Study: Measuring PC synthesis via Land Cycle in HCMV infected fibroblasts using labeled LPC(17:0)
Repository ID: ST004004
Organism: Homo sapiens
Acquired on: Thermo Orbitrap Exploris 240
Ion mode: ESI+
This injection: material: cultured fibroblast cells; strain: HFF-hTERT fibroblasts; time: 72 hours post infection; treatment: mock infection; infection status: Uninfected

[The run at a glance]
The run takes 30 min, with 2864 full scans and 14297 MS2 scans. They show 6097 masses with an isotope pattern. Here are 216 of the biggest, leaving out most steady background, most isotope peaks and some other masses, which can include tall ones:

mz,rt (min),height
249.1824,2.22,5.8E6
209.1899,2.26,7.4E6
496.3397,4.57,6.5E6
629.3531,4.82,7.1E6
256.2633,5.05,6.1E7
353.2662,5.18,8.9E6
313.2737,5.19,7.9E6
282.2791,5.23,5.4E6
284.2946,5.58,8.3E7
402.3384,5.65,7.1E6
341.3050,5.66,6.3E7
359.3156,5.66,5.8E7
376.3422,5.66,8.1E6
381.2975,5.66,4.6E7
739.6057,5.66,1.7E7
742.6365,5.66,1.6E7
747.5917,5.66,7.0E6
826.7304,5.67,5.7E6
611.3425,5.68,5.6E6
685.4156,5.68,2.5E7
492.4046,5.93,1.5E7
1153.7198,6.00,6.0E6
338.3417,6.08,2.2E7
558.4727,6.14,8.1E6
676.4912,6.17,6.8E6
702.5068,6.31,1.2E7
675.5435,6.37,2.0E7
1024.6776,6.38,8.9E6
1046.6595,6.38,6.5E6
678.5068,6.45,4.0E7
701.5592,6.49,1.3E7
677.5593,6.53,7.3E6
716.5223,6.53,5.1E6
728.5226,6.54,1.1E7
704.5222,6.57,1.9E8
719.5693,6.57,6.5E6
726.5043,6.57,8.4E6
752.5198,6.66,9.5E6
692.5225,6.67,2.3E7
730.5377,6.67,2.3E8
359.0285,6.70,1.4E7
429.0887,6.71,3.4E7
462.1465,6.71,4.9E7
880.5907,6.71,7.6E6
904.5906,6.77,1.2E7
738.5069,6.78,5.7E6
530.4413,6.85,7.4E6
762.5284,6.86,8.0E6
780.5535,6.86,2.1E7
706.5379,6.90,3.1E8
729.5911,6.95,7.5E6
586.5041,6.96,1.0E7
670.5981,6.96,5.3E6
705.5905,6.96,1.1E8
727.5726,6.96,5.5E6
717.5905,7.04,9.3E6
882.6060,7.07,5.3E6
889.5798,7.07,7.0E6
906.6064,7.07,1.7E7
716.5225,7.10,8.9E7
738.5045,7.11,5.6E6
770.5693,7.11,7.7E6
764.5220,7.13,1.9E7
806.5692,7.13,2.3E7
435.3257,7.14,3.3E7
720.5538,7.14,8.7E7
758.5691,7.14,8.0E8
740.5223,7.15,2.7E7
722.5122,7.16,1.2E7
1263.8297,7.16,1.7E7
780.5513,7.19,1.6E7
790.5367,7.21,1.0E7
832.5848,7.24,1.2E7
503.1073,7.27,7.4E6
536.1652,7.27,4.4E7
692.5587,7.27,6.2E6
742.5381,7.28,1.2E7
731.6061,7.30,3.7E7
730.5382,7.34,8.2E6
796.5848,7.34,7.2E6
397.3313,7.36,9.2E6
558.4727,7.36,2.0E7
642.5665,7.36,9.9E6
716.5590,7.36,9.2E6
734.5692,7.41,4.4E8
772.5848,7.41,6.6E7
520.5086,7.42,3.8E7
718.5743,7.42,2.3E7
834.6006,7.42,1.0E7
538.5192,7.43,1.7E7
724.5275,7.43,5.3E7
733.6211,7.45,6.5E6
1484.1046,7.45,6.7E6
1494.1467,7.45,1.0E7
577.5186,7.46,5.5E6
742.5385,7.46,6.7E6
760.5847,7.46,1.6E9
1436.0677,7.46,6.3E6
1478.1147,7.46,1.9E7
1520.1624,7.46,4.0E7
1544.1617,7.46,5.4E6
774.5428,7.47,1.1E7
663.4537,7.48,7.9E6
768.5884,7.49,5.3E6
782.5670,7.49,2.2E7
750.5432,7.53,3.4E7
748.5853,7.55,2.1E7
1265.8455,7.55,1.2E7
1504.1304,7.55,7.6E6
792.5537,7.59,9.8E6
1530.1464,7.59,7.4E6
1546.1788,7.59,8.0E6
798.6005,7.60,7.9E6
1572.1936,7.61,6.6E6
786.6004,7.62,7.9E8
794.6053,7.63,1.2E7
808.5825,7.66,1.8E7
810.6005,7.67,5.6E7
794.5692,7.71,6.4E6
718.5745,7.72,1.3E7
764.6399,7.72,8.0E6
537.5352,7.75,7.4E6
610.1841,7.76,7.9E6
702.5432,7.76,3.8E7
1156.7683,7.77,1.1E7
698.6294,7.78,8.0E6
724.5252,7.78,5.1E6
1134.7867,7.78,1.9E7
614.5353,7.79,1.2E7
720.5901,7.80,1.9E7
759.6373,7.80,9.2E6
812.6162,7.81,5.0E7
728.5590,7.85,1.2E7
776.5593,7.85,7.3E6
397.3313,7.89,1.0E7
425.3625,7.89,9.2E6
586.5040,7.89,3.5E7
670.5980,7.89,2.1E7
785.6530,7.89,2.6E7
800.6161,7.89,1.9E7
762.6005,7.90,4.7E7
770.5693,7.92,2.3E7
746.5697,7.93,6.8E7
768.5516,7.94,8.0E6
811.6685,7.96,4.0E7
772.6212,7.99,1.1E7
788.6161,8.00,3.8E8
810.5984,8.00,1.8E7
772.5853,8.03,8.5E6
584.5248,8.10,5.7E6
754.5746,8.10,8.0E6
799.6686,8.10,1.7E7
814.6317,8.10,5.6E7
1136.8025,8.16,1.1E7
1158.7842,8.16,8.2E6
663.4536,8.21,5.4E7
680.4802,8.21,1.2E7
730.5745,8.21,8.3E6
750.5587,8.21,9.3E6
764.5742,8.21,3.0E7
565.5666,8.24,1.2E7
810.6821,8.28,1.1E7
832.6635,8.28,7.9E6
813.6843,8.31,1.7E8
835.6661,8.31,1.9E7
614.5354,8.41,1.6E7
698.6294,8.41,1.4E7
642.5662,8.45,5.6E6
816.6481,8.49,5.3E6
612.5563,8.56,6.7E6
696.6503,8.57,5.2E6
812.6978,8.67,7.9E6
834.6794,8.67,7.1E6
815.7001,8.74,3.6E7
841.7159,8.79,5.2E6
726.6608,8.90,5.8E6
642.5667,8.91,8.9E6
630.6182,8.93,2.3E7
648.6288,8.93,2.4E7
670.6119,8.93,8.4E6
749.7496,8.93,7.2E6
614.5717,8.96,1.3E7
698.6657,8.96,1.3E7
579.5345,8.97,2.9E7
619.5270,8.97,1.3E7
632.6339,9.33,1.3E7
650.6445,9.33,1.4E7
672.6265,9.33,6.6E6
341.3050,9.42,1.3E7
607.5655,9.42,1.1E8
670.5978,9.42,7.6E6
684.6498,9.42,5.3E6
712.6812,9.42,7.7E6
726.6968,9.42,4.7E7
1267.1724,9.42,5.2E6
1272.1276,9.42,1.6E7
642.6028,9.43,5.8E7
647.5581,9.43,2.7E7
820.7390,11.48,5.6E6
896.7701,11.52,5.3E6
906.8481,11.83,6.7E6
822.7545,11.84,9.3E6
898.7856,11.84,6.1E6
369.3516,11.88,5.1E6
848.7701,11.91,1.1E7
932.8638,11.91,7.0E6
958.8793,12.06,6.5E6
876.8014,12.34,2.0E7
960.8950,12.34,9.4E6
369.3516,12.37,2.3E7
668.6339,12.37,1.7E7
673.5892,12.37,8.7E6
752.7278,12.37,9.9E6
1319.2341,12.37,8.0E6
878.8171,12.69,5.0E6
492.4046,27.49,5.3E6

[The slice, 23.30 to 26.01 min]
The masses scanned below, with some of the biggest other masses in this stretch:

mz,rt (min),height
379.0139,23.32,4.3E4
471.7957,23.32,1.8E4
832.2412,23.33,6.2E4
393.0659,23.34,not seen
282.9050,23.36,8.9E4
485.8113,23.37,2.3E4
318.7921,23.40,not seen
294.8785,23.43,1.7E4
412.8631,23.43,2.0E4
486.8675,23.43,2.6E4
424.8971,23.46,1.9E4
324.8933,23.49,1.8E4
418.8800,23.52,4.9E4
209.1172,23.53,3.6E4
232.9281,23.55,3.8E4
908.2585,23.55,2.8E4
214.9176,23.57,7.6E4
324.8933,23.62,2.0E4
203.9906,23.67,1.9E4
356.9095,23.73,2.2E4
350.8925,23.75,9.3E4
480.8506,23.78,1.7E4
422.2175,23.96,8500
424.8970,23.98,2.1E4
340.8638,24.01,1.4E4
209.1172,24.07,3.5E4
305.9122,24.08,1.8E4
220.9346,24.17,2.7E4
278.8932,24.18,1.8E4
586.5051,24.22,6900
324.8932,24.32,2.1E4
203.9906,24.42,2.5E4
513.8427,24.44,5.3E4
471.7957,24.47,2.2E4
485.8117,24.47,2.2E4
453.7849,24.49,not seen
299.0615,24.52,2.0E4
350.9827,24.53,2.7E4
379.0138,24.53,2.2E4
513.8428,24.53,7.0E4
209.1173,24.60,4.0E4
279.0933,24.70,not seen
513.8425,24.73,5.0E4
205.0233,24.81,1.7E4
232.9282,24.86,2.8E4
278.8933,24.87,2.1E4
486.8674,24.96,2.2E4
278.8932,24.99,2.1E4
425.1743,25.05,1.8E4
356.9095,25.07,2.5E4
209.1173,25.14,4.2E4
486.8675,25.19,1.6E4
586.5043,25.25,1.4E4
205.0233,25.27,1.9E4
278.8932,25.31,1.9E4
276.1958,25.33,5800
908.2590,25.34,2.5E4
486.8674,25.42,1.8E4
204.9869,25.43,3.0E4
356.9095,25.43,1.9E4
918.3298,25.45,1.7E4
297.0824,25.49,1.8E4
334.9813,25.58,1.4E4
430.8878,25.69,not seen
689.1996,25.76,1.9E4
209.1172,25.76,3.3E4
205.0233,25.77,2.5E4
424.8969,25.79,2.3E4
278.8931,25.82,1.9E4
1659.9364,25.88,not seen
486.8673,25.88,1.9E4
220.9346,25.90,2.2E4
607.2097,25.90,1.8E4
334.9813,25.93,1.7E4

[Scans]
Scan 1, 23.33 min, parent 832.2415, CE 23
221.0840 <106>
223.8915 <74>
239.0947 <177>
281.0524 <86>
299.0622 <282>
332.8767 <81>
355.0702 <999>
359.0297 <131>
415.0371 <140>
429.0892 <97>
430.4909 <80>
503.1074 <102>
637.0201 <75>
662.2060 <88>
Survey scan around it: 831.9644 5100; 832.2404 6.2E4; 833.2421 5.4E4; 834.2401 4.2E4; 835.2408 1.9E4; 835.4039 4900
Likely siloxane background ion.

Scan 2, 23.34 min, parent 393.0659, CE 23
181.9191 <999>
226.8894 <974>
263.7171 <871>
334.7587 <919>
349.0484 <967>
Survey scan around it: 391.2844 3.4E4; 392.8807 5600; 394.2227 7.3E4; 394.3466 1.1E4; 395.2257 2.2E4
Likely inorganic or metal-containing ion.

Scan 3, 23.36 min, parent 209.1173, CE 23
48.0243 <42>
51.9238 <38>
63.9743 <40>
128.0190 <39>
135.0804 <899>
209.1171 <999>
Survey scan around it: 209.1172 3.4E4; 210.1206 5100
Composition C12H17O3+; not identified further.
Annotated peaks: 135.0804: C9H11O+; 209.1171: C12H17O3+ (precursor)

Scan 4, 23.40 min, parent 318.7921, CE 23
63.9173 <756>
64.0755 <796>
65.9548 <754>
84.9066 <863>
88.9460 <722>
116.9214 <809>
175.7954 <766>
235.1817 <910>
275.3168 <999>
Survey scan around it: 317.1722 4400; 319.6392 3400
Likely inorganic or metal-containing ion.

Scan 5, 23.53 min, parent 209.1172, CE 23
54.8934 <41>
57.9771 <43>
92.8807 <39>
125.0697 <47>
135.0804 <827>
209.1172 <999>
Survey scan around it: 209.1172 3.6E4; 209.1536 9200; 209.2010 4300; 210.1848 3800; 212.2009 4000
Composition C12H17O3+; not identified further.
Annotated peaks: 135.0804: C9H11O+; 209.1172: C12H17O3+ (precursor)

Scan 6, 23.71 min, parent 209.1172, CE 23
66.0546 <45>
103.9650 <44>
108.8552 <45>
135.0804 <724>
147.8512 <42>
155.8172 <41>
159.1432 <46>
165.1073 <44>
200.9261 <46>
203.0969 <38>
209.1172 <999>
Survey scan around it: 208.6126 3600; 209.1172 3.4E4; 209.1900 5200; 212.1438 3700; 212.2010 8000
Best ion formula, uncertain: C12H17O3+.
Annotated peaks: 135.0804: C9H11O+; 209.1172: C12H17O3+ (precursor)

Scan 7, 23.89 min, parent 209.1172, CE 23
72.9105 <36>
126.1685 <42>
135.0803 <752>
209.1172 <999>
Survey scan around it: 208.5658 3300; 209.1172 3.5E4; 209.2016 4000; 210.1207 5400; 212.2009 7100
Composition C12H17O3+; not identified further.
Annotated peaks: 135.0803: C9H11O+; 209.1172: C12H17O3+ (precursor)

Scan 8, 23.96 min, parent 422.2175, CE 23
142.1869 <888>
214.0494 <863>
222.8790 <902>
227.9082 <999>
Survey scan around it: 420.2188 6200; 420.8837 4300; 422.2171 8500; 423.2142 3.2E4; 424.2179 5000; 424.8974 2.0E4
Best ion formula, uncertain: C22H32NO7+. Another ion of the same compound would help confirm this. Some main peaks are unassigned, so the spectrum may be mixed.

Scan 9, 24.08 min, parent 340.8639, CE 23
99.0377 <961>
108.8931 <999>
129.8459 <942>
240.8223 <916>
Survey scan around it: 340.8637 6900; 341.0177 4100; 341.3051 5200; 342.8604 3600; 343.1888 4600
Likely inorganic or metal-containing ion. The spectrum may be mixed.

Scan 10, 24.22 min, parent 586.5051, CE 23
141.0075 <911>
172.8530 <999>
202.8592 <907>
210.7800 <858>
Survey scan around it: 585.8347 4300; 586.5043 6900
Likely inorganic or metal-containing ion.

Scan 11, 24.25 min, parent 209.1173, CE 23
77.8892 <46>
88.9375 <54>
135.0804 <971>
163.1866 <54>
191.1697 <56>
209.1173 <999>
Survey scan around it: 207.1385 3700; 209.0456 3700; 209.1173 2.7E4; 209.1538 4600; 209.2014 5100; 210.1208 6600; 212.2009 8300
Composition C12H17O3+; not identified further.
Annotated peaks: 135.0804: C9H11O+; 209.1173: C12H17O3+ (precursor)

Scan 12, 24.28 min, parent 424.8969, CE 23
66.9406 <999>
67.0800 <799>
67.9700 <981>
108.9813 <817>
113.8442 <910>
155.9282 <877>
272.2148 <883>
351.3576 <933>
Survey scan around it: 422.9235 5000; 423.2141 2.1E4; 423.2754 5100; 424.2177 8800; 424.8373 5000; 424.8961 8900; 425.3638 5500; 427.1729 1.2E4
Likely inorganic or metal-containing ion. The spectrum may be mixed.

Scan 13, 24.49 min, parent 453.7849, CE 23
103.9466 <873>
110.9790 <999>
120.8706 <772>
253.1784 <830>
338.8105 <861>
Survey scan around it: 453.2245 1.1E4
Likely inorganic or metal-containing ion.

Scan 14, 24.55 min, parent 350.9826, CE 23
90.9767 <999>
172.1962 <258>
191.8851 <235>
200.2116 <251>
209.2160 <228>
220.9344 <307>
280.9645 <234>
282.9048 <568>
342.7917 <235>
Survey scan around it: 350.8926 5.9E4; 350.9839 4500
Likely inorganic or metal-containing ion. The spectrum may be mixed.

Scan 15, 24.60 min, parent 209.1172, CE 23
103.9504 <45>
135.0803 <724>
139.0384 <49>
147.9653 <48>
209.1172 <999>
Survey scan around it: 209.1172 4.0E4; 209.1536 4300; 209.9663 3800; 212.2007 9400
Composition C12H17O3+; not identified further.
Annotated peaks: 135.0803: C9H11O+; 139.0384: C7H7O3+; 209.1172: C12H17O3+ (precursor)

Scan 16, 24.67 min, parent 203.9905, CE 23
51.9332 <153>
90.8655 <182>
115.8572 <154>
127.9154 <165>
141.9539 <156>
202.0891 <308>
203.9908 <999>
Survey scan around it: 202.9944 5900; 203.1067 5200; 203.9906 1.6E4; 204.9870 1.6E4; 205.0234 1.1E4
Likely inorganic or metal-containing ion.

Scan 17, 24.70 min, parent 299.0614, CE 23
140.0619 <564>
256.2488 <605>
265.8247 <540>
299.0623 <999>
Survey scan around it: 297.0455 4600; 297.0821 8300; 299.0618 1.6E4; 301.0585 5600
Best ion formula, uncertain: C12H16N2O3PS+.

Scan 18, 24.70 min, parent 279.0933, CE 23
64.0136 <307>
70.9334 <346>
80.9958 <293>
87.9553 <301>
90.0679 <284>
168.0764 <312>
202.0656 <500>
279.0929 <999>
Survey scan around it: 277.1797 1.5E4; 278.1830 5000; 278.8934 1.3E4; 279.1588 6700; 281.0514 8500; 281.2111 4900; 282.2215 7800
Best ion formula, uncertain: C18H16OP+. A better scan would help confirm this. Some main peaks are unassigned, so the spectrum may be mixed.

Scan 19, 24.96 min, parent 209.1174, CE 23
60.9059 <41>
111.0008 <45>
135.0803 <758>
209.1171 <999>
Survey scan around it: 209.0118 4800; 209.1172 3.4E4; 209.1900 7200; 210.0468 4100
Composition C12H17O3+; not identified further.
Annotated peaks: 135.0803: C9H11O+; 209.1171: C12H17O3+ (precursor)

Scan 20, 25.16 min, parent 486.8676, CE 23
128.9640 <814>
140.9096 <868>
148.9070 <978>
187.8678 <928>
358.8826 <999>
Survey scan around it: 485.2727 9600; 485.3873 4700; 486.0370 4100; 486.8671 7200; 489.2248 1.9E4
Likely inorganic or metal-containing ion.

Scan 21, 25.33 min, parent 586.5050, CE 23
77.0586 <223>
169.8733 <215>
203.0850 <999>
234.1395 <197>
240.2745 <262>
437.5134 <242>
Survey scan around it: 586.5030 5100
Tentative formulas, best first: C34H68NO6+, score 0.20.

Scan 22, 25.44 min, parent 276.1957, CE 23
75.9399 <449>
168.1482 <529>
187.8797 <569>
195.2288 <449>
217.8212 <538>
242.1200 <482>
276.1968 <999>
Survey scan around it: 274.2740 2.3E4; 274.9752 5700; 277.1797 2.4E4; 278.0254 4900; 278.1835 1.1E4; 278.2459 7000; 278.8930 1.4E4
Best ion formula, uncertain: C17H26NO2+. Some main peaks are unassigned, so the spectrum may be mixed.

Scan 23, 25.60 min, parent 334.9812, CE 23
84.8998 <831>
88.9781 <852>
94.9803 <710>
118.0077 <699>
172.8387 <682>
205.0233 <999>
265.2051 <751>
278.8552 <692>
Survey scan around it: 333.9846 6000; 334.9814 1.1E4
Likely inorganic or metal-containing ion.

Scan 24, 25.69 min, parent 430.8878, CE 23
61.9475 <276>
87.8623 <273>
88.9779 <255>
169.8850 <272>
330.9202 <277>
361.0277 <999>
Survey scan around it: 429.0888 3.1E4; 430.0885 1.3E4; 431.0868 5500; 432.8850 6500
Likely inorganic or metal-containing ion.

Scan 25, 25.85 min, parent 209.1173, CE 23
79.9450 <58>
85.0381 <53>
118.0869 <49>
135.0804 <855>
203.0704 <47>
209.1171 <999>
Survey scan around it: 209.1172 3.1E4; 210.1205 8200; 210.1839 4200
Composition C12H17O3+; not identified further.
Chance of each structure for C12H16O3 [M+H]+: ethyl 2-(4-methoxyphenyl)propanoate, CCOC(=O)C(C)c1ccc(OC)cc1: 14%; other: 86%
Annotated peaks: 135.0804: C9H11O+; 209.1171: C12H17O3+ (precursor)

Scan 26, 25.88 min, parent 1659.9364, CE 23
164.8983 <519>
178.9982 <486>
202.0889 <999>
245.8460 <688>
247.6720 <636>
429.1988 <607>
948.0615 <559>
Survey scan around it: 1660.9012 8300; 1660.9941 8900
Best ion formula, uncertain: C88H139O29+. Another ion of the same compound would help confirm this. Some main peaks are unassigned, so the spectrum may be mixed.

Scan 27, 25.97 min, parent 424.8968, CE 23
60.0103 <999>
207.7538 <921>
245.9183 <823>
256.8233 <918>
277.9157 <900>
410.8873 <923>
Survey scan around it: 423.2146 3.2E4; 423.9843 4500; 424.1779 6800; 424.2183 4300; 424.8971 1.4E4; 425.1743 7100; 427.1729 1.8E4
Likely inorganic or metal-containing ion.

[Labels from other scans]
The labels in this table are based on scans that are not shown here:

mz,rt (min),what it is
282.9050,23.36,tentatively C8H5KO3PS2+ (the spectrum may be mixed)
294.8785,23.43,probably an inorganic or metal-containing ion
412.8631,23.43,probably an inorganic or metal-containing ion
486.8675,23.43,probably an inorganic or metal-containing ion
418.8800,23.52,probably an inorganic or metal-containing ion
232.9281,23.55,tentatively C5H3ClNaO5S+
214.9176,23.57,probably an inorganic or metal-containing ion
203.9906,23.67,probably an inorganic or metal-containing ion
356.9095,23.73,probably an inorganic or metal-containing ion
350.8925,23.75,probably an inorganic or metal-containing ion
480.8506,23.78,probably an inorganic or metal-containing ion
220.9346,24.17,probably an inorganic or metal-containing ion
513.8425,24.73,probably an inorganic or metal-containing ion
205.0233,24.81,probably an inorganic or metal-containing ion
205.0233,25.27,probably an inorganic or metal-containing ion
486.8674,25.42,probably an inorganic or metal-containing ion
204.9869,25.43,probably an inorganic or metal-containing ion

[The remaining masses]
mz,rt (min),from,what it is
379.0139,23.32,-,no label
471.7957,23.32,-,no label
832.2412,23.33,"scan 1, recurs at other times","probably a siloxane background ion (perhaps background, or a peak's tail)"
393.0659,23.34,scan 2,"probably an inorganic or metal-containing ion (not in the survey scan, so doubtful)"
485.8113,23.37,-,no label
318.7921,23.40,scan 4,"probably an inorganic or metal-containing ion (not in the survey scan, so doubtful)"
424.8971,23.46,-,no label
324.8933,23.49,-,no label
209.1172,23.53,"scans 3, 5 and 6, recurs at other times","C12H17O3+ (perhaps background, or a peak's tail)"
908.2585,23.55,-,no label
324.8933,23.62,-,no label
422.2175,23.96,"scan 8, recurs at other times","tentatively C22H32NO7+ (the spectrum may be mixed) (perhaps background, or a peak's tail)"
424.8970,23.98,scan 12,probably an inorganic or metal-containing ion
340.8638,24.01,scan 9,probably an inorganic or metal-containing ion
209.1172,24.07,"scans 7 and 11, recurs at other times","C12H17O3+ (perhaps background, or a peak's tail)"
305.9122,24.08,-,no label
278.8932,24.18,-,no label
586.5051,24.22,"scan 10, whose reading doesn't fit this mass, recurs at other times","no label (perhaps background, or a peak's tail)"
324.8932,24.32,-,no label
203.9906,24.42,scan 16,probably an inorganic or metal-containing ion
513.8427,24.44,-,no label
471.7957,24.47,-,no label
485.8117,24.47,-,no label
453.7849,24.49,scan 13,"probably an inorganic or metal-containing ion (not in the survey scan, so doubtful)"
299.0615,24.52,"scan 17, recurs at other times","tentatively C12H16N2O3PS+ (perhaps background, or a peak's tail)"
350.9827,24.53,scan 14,probably an inorganic or metal-containing ion
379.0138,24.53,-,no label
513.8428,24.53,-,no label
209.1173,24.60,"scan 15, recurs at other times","C12H17O3+ (perhaps background, or a peak's tail)"
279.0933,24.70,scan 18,"tentatively C18H16OP+ (the spectrum may be mixed) (not in the survey scan, so doubtful)"
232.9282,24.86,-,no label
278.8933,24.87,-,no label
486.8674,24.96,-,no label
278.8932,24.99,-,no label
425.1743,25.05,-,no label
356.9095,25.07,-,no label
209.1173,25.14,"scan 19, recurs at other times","C12H17O3+ (perhaps background, or a peak's tail)"
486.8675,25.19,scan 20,probably an inorganic or metal-containing ion
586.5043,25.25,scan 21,no label
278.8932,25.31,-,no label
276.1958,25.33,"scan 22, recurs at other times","tentatively C17H26NO2+ (the spectrum may be mixed) (perhaps background, or a peak's tail)"
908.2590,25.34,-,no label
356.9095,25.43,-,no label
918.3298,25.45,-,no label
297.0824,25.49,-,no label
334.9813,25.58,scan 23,probably an inorganic or metal-containing ion
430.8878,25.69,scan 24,"probably an inorganic or metal-containing ion (not in the survey scan, so doubtful)"
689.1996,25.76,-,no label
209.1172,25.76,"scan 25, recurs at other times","C12H17O3+ (perhaps background, or a peak's tail)"
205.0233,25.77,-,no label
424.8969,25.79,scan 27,probably an inorganic or metal-containing ion
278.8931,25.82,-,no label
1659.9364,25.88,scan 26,"tentatively C88H139O29+ (the spectrum may be mixed) (not in the survey scan, so doubtful)"
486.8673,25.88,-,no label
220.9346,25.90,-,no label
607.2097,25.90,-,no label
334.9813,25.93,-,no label